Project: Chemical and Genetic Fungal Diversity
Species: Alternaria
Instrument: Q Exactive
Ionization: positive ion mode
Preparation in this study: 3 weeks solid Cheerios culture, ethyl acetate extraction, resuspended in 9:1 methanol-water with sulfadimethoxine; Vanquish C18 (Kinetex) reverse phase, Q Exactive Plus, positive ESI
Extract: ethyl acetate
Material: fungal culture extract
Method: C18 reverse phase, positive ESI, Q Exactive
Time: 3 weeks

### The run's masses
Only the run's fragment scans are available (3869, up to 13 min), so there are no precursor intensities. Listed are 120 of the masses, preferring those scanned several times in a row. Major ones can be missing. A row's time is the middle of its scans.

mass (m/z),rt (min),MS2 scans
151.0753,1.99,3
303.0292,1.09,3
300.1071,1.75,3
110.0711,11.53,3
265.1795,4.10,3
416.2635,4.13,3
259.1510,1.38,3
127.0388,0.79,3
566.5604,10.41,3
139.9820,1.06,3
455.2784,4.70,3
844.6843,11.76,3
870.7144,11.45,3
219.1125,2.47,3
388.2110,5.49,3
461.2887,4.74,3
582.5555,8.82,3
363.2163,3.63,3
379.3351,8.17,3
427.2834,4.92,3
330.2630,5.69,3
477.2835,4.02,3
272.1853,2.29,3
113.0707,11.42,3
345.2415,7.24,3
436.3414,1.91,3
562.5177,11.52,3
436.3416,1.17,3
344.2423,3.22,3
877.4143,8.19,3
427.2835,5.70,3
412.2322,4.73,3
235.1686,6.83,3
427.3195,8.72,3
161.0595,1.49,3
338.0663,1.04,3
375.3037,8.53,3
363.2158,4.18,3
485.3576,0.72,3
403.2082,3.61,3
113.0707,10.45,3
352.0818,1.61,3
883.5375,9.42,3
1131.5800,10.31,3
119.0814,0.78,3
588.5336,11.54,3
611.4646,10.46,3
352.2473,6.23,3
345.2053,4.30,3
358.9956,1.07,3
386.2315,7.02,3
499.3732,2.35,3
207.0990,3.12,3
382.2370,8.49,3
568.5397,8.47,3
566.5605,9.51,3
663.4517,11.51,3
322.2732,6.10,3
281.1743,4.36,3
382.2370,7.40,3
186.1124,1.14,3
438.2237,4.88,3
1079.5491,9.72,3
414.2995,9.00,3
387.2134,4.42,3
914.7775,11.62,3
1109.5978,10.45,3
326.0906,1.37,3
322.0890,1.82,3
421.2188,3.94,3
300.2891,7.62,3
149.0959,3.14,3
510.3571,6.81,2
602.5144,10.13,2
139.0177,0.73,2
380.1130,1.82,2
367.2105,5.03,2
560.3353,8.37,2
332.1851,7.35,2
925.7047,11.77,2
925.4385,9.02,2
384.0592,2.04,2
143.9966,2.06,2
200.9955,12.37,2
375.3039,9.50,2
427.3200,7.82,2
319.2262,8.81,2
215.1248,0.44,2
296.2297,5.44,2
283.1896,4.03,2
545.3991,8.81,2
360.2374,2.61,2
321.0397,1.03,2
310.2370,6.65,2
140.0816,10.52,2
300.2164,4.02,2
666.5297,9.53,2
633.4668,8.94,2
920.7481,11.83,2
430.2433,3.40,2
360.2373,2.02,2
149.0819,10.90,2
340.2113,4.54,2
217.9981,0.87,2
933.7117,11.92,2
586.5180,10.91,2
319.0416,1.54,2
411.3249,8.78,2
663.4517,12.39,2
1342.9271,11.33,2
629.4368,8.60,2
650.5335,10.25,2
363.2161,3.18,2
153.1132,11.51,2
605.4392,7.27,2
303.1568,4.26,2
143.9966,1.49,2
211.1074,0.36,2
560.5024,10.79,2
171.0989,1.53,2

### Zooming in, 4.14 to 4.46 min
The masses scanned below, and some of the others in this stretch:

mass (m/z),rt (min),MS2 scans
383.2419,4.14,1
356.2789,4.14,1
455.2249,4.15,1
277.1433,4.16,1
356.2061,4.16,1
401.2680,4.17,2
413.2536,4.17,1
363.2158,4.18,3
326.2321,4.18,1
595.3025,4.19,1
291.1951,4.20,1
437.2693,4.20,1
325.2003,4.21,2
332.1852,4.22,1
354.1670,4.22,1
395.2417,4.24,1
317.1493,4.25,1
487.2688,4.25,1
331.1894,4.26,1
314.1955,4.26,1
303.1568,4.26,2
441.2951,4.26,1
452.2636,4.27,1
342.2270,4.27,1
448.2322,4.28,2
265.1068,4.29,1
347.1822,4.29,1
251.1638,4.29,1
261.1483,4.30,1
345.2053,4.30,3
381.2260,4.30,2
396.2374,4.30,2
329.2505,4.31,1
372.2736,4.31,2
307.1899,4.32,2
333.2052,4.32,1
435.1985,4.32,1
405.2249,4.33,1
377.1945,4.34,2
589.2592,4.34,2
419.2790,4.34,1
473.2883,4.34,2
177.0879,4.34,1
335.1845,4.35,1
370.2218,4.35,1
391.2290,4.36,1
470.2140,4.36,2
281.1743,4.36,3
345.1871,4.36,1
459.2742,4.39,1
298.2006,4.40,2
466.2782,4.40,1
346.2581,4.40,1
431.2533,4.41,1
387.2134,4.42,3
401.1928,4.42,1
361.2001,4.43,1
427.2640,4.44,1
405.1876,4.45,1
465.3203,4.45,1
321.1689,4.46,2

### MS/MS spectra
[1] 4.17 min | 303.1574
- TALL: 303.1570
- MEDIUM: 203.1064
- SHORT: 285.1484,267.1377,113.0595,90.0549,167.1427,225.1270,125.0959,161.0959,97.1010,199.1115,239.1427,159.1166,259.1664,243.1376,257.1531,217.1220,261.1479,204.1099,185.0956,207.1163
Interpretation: Composition C18H23O4+; not identified further. May be an in-source fragment.
Assigned peaks: 97.1010 C7H13+; 113.0595 C6H9O2+; 125.0959 C8H13O+; 159.1166 C12H15+; 161.0959 C11H13O+; 167.1427 C11H19O+; 185.0956 C13H13O+; 199.1115 C14H15O+; 203.1064 C13H15O2+; 207.1163 C16H15+; 217.1220 C14H17O2+; 225.1270 C16H17O+; 239.1427 C17H19O+; 243.1376 C16H19O2+; 257.1531 C17H21O2+; 261.1479 C16H21O3+; 267.1377 C18H19O2+; 285.1484 C18H21O3+; 303.1570 C18H23O4+ precursor

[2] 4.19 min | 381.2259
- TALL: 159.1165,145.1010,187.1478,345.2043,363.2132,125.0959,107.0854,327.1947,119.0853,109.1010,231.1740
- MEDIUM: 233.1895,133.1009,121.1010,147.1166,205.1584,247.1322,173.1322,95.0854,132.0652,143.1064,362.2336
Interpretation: Composition C21H33O6+; not identified further.
Assigned peaks: 95.0854 C7H11+; 107.0854 C8H11+; 109.1010 C8H13+; 119.0853 C9H11+; 125.0959 C8H13O+; 133.1009 C10H13+; 143.1064 C8H15O2+; 145.1010 C11H13+; 147.1166 C11H15+; 159.1165 C12H15+; 173.1322 C13H17+; 187.1478 C14H19+; 205.1584 C14H21O+; 231.1740 C16H23O+; 233.1895 C16H25O+; 247.1322 C15H19O3+; 327.1947 C21H27O3+; 345.2043 C21H29O4+

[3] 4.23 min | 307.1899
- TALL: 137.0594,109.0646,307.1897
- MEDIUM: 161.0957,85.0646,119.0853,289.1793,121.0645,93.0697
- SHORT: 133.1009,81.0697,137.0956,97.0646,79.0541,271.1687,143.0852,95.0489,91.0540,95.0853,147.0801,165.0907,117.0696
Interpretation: Composition C18H27O4+; not identified further.
Assigned peaks: 79.0541 C6H7+; 81.0697 C6H9+; 85.0646 C5H9O+; 91.0540 C7H7+; 93.0697 C7H9+; 95.0489 C6H7O+; 95.0853 C7H11+; 97.0646 C6H9O+; 109.0646 C7H9O+; 117.0696 C9H9+; 119.0853 C9H11+; 121.0645 C8H9O+; 133.1009 C10H13+; 137.0594 C8H9O2+; 137.0956 C9H13O+; 143.0852 C11H11+; 147.0801 C10H11O+; 161.0957 C11H13O+; 165.0907 C10H13O2+; 271.1687 C18H23O2+; 289.1793 C18H25O3+; 307.1897 C18H27O4+ precursor

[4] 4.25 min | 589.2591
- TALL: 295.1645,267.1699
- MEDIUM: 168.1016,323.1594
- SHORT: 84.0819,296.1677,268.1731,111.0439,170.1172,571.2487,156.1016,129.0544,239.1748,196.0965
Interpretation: By mass alone: 170.1172 C9H16NO2+, 156.1016 C8H14NO2+, 111.0439 C6H7O2+.

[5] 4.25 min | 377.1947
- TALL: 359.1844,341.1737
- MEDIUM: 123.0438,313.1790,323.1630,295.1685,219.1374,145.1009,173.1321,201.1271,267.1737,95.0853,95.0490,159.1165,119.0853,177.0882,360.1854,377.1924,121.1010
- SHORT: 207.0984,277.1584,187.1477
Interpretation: Composition C21H29O6+; not identified further. Class: Prenol lipids.
Assigned peaks: 95.0490 C6H7O+; 95.0853 C7H11+; 119.0853 C9H11+; 123.0438 C7H7O2+; 145.1009 C11H13+; 159.1165 C12H15+; 173.1321 C13H17+; 187.1477 C14H19+; 201.1271 C14H17O+; 219.1374 C14H19O2+; 267.1737 C19H23O+; 277.1584 C20H21O+; 295.1685 C20H23O2+; 313.1790 C20H25O3+; 323.1630 C21H23O3+; 341.1737 C21H25O4+; 359.1844 C21H27O5+; 377.1924 C21H29O6+ precursor

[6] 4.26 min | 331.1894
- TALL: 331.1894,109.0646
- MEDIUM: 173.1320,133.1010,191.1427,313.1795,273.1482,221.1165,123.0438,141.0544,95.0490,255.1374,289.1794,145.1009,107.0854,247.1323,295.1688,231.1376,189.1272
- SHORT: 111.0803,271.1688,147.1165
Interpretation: Composition C20H27O4+; not identified further.
Assigned peaks: 95.0490 C6H7O+; 107.0854 C8H11+; 109.0646 C7H9O+; 111.0803 C7H11O+; 123.0438 C7H7O2+; 133.1010 C10H13+; 141.0544 C7H9O3+; 145.1009 C11H13+; 147.1165 C11H15+; 173.1320 C13H17+; 189.1272 C13H17O+; 191.1427 C13H19O+; 221.1165 C13H17O3+; 231.1376 C15H19O2+; 247.1323 C15H19O3+; 255.1374 C17H19O2+; 271.1688 C18H23O2+; 273.1482 C17H21O3+; 289.1794 C18H25O3+; 295.1688 C20H23O2+; 313.1795 C20H25O3+; 331.1894 C20H27O4+ precursor

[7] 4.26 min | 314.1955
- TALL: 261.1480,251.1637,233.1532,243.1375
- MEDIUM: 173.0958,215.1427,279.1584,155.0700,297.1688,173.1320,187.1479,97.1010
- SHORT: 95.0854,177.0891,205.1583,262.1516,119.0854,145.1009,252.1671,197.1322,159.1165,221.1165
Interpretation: C16H28NO5+; most likely C16H24O5 as [M+NH4]+. No structure assigned.
Assigned peaks: 95.0854 C7H11+; 97.1010 C7H13+; 119.0854 C9H11+; 145.1009 C11H13+; 155.0700 C8H11O3+; 159.1165 C12H15+; 173.1320 C13H17+; 187.1479 C14H19+; 197.1322 C15H17+; 205.1583 C14H21O+; 215.1427 C15H19O+; 221.1165 C13H17O3+; 233.1532 C15H21O2+; 243.1375 C16H19O2+; 251.1637 C15H23O3+; 261.1480 C16H21O3+; 279.1584 C16H23O4+; 297.1688 C16H25O5+

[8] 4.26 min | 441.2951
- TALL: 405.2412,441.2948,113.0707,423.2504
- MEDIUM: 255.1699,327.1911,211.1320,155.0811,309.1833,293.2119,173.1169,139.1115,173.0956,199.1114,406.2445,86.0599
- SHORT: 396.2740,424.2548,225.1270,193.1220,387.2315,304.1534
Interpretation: Mass differences fit CH3NO to 396.2740. By mass alone: 173.1169 C9H17O3+, 155.0811 C7H11N2O2+, 139.1115 C9H15O+, 113.0707 C5H9N2O+, 86.0599 C4H8NO+.

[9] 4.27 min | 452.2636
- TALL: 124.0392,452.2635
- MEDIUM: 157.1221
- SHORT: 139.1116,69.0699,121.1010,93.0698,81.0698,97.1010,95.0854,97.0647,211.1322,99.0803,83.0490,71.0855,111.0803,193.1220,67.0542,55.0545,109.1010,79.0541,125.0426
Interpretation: Ranked ion formulas (unconfirmed): C24H38NO7+ 0.88. If C24H38NO7+: fragment formulas: 211.1322 C12H19O3+, 193.1220 C12H17O2+, 157.1221 C9H17O2+, 139.1116 C9H15O+, 111.0803 C7H11O+, 99.0803 C6H11O+, 97.1010 C7H13+, 97.0647 C6H9O+, 95.0854 C7H11+, 93.0698 C7H9+, 83.0490 C5H7O+, 81.0698 C6H9+, 71.0855 C5H11+, 69.0699 C5H9+.

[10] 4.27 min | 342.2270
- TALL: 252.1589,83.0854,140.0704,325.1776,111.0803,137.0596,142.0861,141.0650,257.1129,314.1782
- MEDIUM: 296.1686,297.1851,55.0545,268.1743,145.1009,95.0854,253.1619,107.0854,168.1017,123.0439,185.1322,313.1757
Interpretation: Ion formula probably C18H32NO5+.
Assigned peaks: 55.0545 C4H7+; 83.0854 C6H11+; 95.0854 C7H11+; 107.0854 C8H11+; 111.0803 C7H11O+; 123.0439 C7H7O2+; 137.0596 C8H9O2+; 140.0704 C7H10NO2+; 142.0861 C7H12NO2+; 145.1009 C11H13+; 168.1017 C9H14NO2+; 185.1322 C14H17+; 252.1589 C14H22NO3+
Structure candidates for C18H28O5 [M+NH4]+, most likely first: Hymeglusin, CC(=CC(=O)O)C=C(C)CC(C)CCCCC1OC(=O)C1CO: 14%; something else: 86%

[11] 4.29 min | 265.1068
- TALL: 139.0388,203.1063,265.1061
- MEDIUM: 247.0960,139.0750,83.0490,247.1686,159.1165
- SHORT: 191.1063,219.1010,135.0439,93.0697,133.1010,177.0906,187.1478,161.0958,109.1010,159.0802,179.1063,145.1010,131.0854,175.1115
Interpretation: Composition C14H17O5+; not identified further.
Assigned peaks: 83.0490 C5H7O+; 93.0697 C7H9+; 109.1010 C8H13+; 131.0854 C10H11+; 133.1010 C10H13+; 135.0439 C8H7O2+; 139.0388 C7H7O3+; 139.0750 C8H11O2+; 145.1010 C11H13+; 159.0802 C11H11O+; 159.1165 C12H15+; 161.0958 C11H13O+; 175.1115 C12H15O+; 177.0906 C11H13O2+; 179.1063 C11H15O2+; 191.1063 C12H15O2+; 203.1063 C13H15O2+; 219.1010 C13H15O3+; 247.0960 C14H15O4+; 265.1061 C14H17O5+ precursor

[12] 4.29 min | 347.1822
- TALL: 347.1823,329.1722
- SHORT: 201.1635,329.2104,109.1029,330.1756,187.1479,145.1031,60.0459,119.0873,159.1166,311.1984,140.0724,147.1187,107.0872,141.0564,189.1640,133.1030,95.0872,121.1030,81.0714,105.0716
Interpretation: Ion formula probably C18H28NaO5+. Another ion of the same compound would help confirm this.
Assigned peaks: 159.1166 C12H15+; 187.1479 C14H19+; 189.1640 C14H21+; 201.1635 C15H21+; 329.1722 C18H26NaO4+; 347.1823 C18H28NaO5+ precursor

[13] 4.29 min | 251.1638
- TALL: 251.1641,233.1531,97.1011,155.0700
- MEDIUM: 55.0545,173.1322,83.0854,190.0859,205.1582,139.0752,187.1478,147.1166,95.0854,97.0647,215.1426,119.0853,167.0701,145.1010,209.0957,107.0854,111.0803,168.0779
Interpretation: Composition C15H23O3+; not identified further.
Assigned peaks: 55.0545 C4H7+; 83.0854 C6H11+; 95.0854 C7H11+; 97.0647 C6H9O+; 97.1011 C7H13+; 107.0854 C8H11+; 111.0803 C7H11O+; 119.0853 C9H11+; 139.0752 C8H11O2+; 145.1010 C11H13+; 147.1166 C11H15+; 155.0700 C8H11O3+; 167.0701 C9H11O3+; 168.0779 C9H12O3+•; 173.1322 C13H17+; 187.1478 C14H19+; 205.1582 C14H21O+; 215.1426 C15H19O+; 233.1531 C15H21O2+; 251.1641 C15H23O3+ precursor

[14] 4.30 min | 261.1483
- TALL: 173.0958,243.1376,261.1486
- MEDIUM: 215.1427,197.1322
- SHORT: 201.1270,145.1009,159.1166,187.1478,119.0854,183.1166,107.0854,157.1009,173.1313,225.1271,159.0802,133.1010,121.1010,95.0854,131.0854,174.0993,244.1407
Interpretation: Elutes with scan 7, and together they fit one molecule, C16H24O5, as [M+NH4]+ there and [M+H-2H2O]+ here. The ion is then C16H21O3+.
Assigned peaks: 95.0854 C7H11+; 107.0854 C8H11+; 119.0854 C9H11+; 131.0854 C10H11+; 133.1010 C10H13+; 145.1009 C11H13+; 157.1009 C12H13+; 159.0802 C11H11O+; 159.1166 C12H15+; 173.0958 C12H13O+; 173.1313 C13H17+; 183.1166 C14H15+; 187.1478 C14H19+; 197.1322 C15H17+; 201.1270 C14H17O+; 215.1427 C15H19O+; 225.1271 C16H17O+; 243.1376 C16H19O2+; 261.1486 C16H21O3+ precursor

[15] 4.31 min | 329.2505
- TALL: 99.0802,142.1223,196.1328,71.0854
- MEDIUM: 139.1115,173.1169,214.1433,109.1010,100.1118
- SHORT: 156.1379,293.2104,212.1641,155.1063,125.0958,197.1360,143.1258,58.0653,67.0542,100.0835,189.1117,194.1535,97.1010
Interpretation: By mass alone: 155.1063 C9H15O2+, 139.1115 C9H15O+, 125.0958 C8H13O+, 109.1010 C8H13+, 100.1118 C6H14N+, 99.0802 C6H11O+, 97.1010 C7H13+, 71.0854 C5H11+, 67.0542 C5H7+, 58.0653 C3H8N+.

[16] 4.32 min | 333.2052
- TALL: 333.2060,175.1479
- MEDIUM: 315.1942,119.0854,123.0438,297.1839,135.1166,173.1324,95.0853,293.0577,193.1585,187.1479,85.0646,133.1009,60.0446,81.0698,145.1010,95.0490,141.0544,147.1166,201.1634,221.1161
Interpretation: Composition C20H29O4+; not identified further.
Assigned peaks: 81.0698 C6H9+; 85.0646 C5H9O+; 95.0490 C6H7O+; 95.0853 C7H11+; 119.0854 C9H11+; 123.0438 C7H7O2+; 133.1009 C10H13+; 135.1166 C10H15+; 141.0544 C7H9O3+; 145.1010 C11H13+; 147.1166 C11H15+; 173.1324 C13H17+; 175.1479 C13H19+; 187.1479 C14H19+; 193.1585 C13H21O+; 201.1634 C15H21+; 221.1161 C13H17O3+; 297.1839 C20H25O2+; 315.1942 C20H27O3+; 333.2060 C20H29O4+ precursor

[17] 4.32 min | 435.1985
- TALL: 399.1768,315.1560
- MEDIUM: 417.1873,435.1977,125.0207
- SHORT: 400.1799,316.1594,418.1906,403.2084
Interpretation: C21H32NaO8+; most likely C21H32O8 as [M+Na]+. No structure assigned.
Assigned peaks: 125.0207 C4H6NaO3+; 315.1560 C17H24NaO4+; 417.1873 C21H30NaO7+; 435.1977 C21H32NaO8+ precursor

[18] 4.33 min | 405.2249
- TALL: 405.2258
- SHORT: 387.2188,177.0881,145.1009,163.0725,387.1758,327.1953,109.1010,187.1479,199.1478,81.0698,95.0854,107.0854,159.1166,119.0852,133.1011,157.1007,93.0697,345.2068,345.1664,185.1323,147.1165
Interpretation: Ion formula probably C23H33O6+. A better scan would help confirm this.
Assigned peaks: 81.0698 C6H9+; 93.0697 C7H9+; 95.0854 C7H11+; 107.0854 C8H11+; 109.1010 C8H13+; 119.0852 C9H11+; 133.1011 C10H13+; 145.1009 C11H13+; 147.1165 C11H15+; 157.1007 C12H13+; 159.1166 C12H15+; 185.1323 C14H17+; 187.1479 C14H19+; 199.1478 C15H19+; 327.1953 C21H27O3+; 405.2258 C23H33O6+ precursor

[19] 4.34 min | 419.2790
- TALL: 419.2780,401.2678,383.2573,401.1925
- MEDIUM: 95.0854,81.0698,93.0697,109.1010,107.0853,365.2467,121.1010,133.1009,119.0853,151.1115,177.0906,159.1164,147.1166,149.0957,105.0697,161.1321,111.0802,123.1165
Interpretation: C25H39O5+; most likely C25H38O5 as [M+H]+. No structure assigned.
Assigned peaks: 81.0698 C6H9+; 93.0697 C7H9+; 95.0854 C7H11+; 105.0697 C8H9+; 107.0853 C8H11+; 109.1010 C8H13+; 111.0802 C7H11O+; 119.0853 C9H11+; 123.1165 C9H15+; 133.1009 C10H13+; 147.1166 C11H15+; 149.0957 C10H13O+; 151.1115 C10H15O+; 159.1164 C12H15+; 161.1321 C12H17+; 177.0906 C11H13O2+; 365.2467 C25H33O2+; 383.2573 C25H35O3+; 401.2678 C25H37O4+; 419.2780 C25H39O5+ precursor

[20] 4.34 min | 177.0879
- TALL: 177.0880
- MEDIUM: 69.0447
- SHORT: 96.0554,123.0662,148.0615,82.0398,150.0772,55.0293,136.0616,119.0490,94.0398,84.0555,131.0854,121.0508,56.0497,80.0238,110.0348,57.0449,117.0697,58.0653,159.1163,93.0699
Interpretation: C7H9N6+; most likely C7H8N6 as [M+H]+. No structure assigned.
Assigned peaks: 55.0293 C2H3N2+; 56.0497 C3H6N+; 57.0449 C2H5N2+; 69.0447 C3H5N2+; 80.0238 C3H2N3+; 82.0398 C3H4N3+; 84.0555 C3H6N3+; 94.0398 C4H4N3+; 96.0554 C4H6N3+; 121.0508 C5H5N4+; 123.0662 C5H7N4+; 136.0616 C5H6N5+; 148.0615 C6H6N5+; 150.0772 C6H8N5+; 177.0880 C7H9N6+ precursor

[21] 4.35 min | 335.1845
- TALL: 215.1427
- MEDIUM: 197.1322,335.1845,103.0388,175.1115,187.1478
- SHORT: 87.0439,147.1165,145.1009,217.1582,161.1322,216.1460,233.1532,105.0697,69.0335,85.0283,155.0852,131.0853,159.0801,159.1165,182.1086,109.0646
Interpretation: Composition C19H27O5+; not identified further.
Assigned peaks: 69.0335 C4H5O+; 85.0283 C4H5O2+; 87.0439 C4H7O2+; 103.0388 C4H7O3+; 105.0697 C8H9+; 109.0646 C7H9O+; 131.0853 C10H11+; 145.1009 C11H13+; 147.1165 C11H15+; 155.0852 C12H11+; 159.0801 C11H11O+; 159.1165 C12H15+; 161.1322 C12H17+; 175.1115 C12H15O+; 187.1478 C14H19+; 197.1322 C15H17+; 215.1427 C15H19O+; 217.1582 C15H21O+; 233.1532 C15H21O2+; 335.1845 C19H27O5+ precursor

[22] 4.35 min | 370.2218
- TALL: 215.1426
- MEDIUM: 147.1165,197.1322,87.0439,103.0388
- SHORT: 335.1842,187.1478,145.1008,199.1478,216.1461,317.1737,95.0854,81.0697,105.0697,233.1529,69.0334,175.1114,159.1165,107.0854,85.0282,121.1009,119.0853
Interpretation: Ion formula probably C19H32NO6+.
Assigned peaks: 69.0334 C4H5O+; 81.0697 C6H9+; 85.0282 C4H5O2+; 87.0439 C4H7O2+; 95.0854 C7H11+; 103.0388 C4H7O3+; 105.0697 C8H9+; 107.0854 C8H11+; 119.0853 C9H11+; 145.1008 C11H13+; 147.1165 C11H15+; 159.1165 C12H15+; 175.1114 C12H15O+; 187.1478 C14H19+; 197.1322 C15H17+; 199.1478 C15H19+; 233.1529 C15H21O2+; 317.1737 C19H25O4+; 335.1842 C19H27O5+

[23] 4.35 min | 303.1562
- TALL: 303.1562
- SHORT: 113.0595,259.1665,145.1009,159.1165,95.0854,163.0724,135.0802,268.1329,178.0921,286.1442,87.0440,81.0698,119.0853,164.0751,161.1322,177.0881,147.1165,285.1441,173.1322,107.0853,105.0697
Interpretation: C16H24NaO4+; most likely C16H24O4 as [M+Na]+. No structure assigned.
Assigned peaks: 81.0698 C6H9+; 87.0440 C4H7O2+; 95.0854 C7H11+; 105.0697 C8H9+; 107.0853 C8H11+; 113.0595 C6H9O2+; 119.0853 C9H11+; 135.0802 C9H11O+; 145.1009 C11H13+; 147.1165 C11H15+; 159.1165 C12H15+; 161.1322 C12H17+; 163.0724 C8H12NaO2+; 173.1322 C13H17+; 177.0881 C9H14NaO2+; 259.1665 C15H24NaO2+; 303.1562 C16H24NaO4+ precursor

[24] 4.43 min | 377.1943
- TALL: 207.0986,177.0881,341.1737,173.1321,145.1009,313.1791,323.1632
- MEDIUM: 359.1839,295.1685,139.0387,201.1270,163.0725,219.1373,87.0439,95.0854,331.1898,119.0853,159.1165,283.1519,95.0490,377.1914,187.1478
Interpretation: Ion formula probably C21H29O6+.
Assigned peaks: 87.0439 C4H7O2+; 95.0490 C6H7O+; 95.0854 C7H11+; 119.0853 C9H11+; 139.0387 C7H7O3+; 145.1009 C11H13+; 159.1165 C12H15+; 173.1321 C13H17+; 187.1478 C14H19+; 201.1270 C14H17O+; 219.1373 C14H19O2+; 295.1685 C20H23O2+; 313.1791 C20H25O3+; 323.1632 C21H23O3+; 331.1898 C20H27O4+; 341.1737 C21H25O4+; 359.1839 C21H27O5+; 377.1914 C21H29O6+ precursor

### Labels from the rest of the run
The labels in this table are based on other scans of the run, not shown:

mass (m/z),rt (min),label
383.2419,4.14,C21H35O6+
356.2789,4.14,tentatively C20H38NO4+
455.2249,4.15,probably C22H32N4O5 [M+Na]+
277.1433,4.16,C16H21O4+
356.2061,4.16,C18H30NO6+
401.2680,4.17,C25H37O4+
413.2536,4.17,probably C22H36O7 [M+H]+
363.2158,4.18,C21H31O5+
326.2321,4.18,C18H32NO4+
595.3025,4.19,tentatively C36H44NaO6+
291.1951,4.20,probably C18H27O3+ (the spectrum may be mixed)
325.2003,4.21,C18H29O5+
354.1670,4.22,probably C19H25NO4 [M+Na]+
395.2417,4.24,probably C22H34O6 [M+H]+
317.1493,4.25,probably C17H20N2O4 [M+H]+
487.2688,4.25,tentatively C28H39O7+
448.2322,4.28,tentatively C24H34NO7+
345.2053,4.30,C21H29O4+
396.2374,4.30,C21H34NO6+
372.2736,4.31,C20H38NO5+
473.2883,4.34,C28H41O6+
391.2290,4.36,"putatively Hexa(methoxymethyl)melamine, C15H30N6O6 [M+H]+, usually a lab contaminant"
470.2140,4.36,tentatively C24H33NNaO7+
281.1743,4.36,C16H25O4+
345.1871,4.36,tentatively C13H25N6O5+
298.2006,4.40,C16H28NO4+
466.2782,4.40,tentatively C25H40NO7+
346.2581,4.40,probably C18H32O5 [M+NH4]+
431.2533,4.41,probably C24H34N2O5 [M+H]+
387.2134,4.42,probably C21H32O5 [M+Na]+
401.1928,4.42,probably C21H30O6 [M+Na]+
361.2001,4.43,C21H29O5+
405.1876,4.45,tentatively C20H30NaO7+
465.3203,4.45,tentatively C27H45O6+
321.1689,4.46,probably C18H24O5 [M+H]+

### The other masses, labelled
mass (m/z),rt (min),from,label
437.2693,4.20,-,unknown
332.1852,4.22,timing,probably [M+H]+ of the molecule that gives 354.1670 (C19H25NO4)
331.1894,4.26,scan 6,C20H27O4+
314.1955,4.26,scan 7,probably C16H24O5 [M+NH4]+
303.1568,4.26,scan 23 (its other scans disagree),probably C16H24O4 [M+Na]+
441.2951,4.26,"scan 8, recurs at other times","unknown (perhaps background, or a peak's tail)"
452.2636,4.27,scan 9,unknown
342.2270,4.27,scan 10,tentatively C18H32NO5+
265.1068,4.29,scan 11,C14H17O5+
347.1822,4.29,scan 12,tentatively C18H28NaO5+
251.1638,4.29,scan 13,C15H23O3+
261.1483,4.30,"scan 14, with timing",probably [M+H-2H2O]+ of the molecule that gives 314.1955 (C16H24O5)
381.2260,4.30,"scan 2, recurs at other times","C21H33O6+ (perhaps background, or a peak's tail)"
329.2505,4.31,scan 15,unknown
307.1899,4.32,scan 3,C18H27O4+
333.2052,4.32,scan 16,C20H29O4+
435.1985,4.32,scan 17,probably C21H32O8 [M+Na]+
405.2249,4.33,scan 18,tentatively C23H33O6+
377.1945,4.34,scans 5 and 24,C21H29O6+
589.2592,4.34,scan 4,unknown
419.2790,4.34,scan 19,probably C25H38O5 [M+H]+
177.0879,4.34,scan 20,probably C7H8N6 [M+H]+
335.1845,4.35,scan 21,C19H27O5+
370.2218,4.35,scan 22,tentatively C19H32NO6+
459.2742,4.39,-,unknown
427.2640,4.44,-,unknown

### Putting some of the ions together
- At 4.22 min, 2 masses probably come from one molecule, C19H25NO4: 354.1670 [M+Na]+ and 332.1852 [M+H]+.
- At 4.26 min, 2 masses probably come from one molecule, C16H24O5: 314.1955 [M+NH4]+ and 261.1483 [M+H-2H2O]+.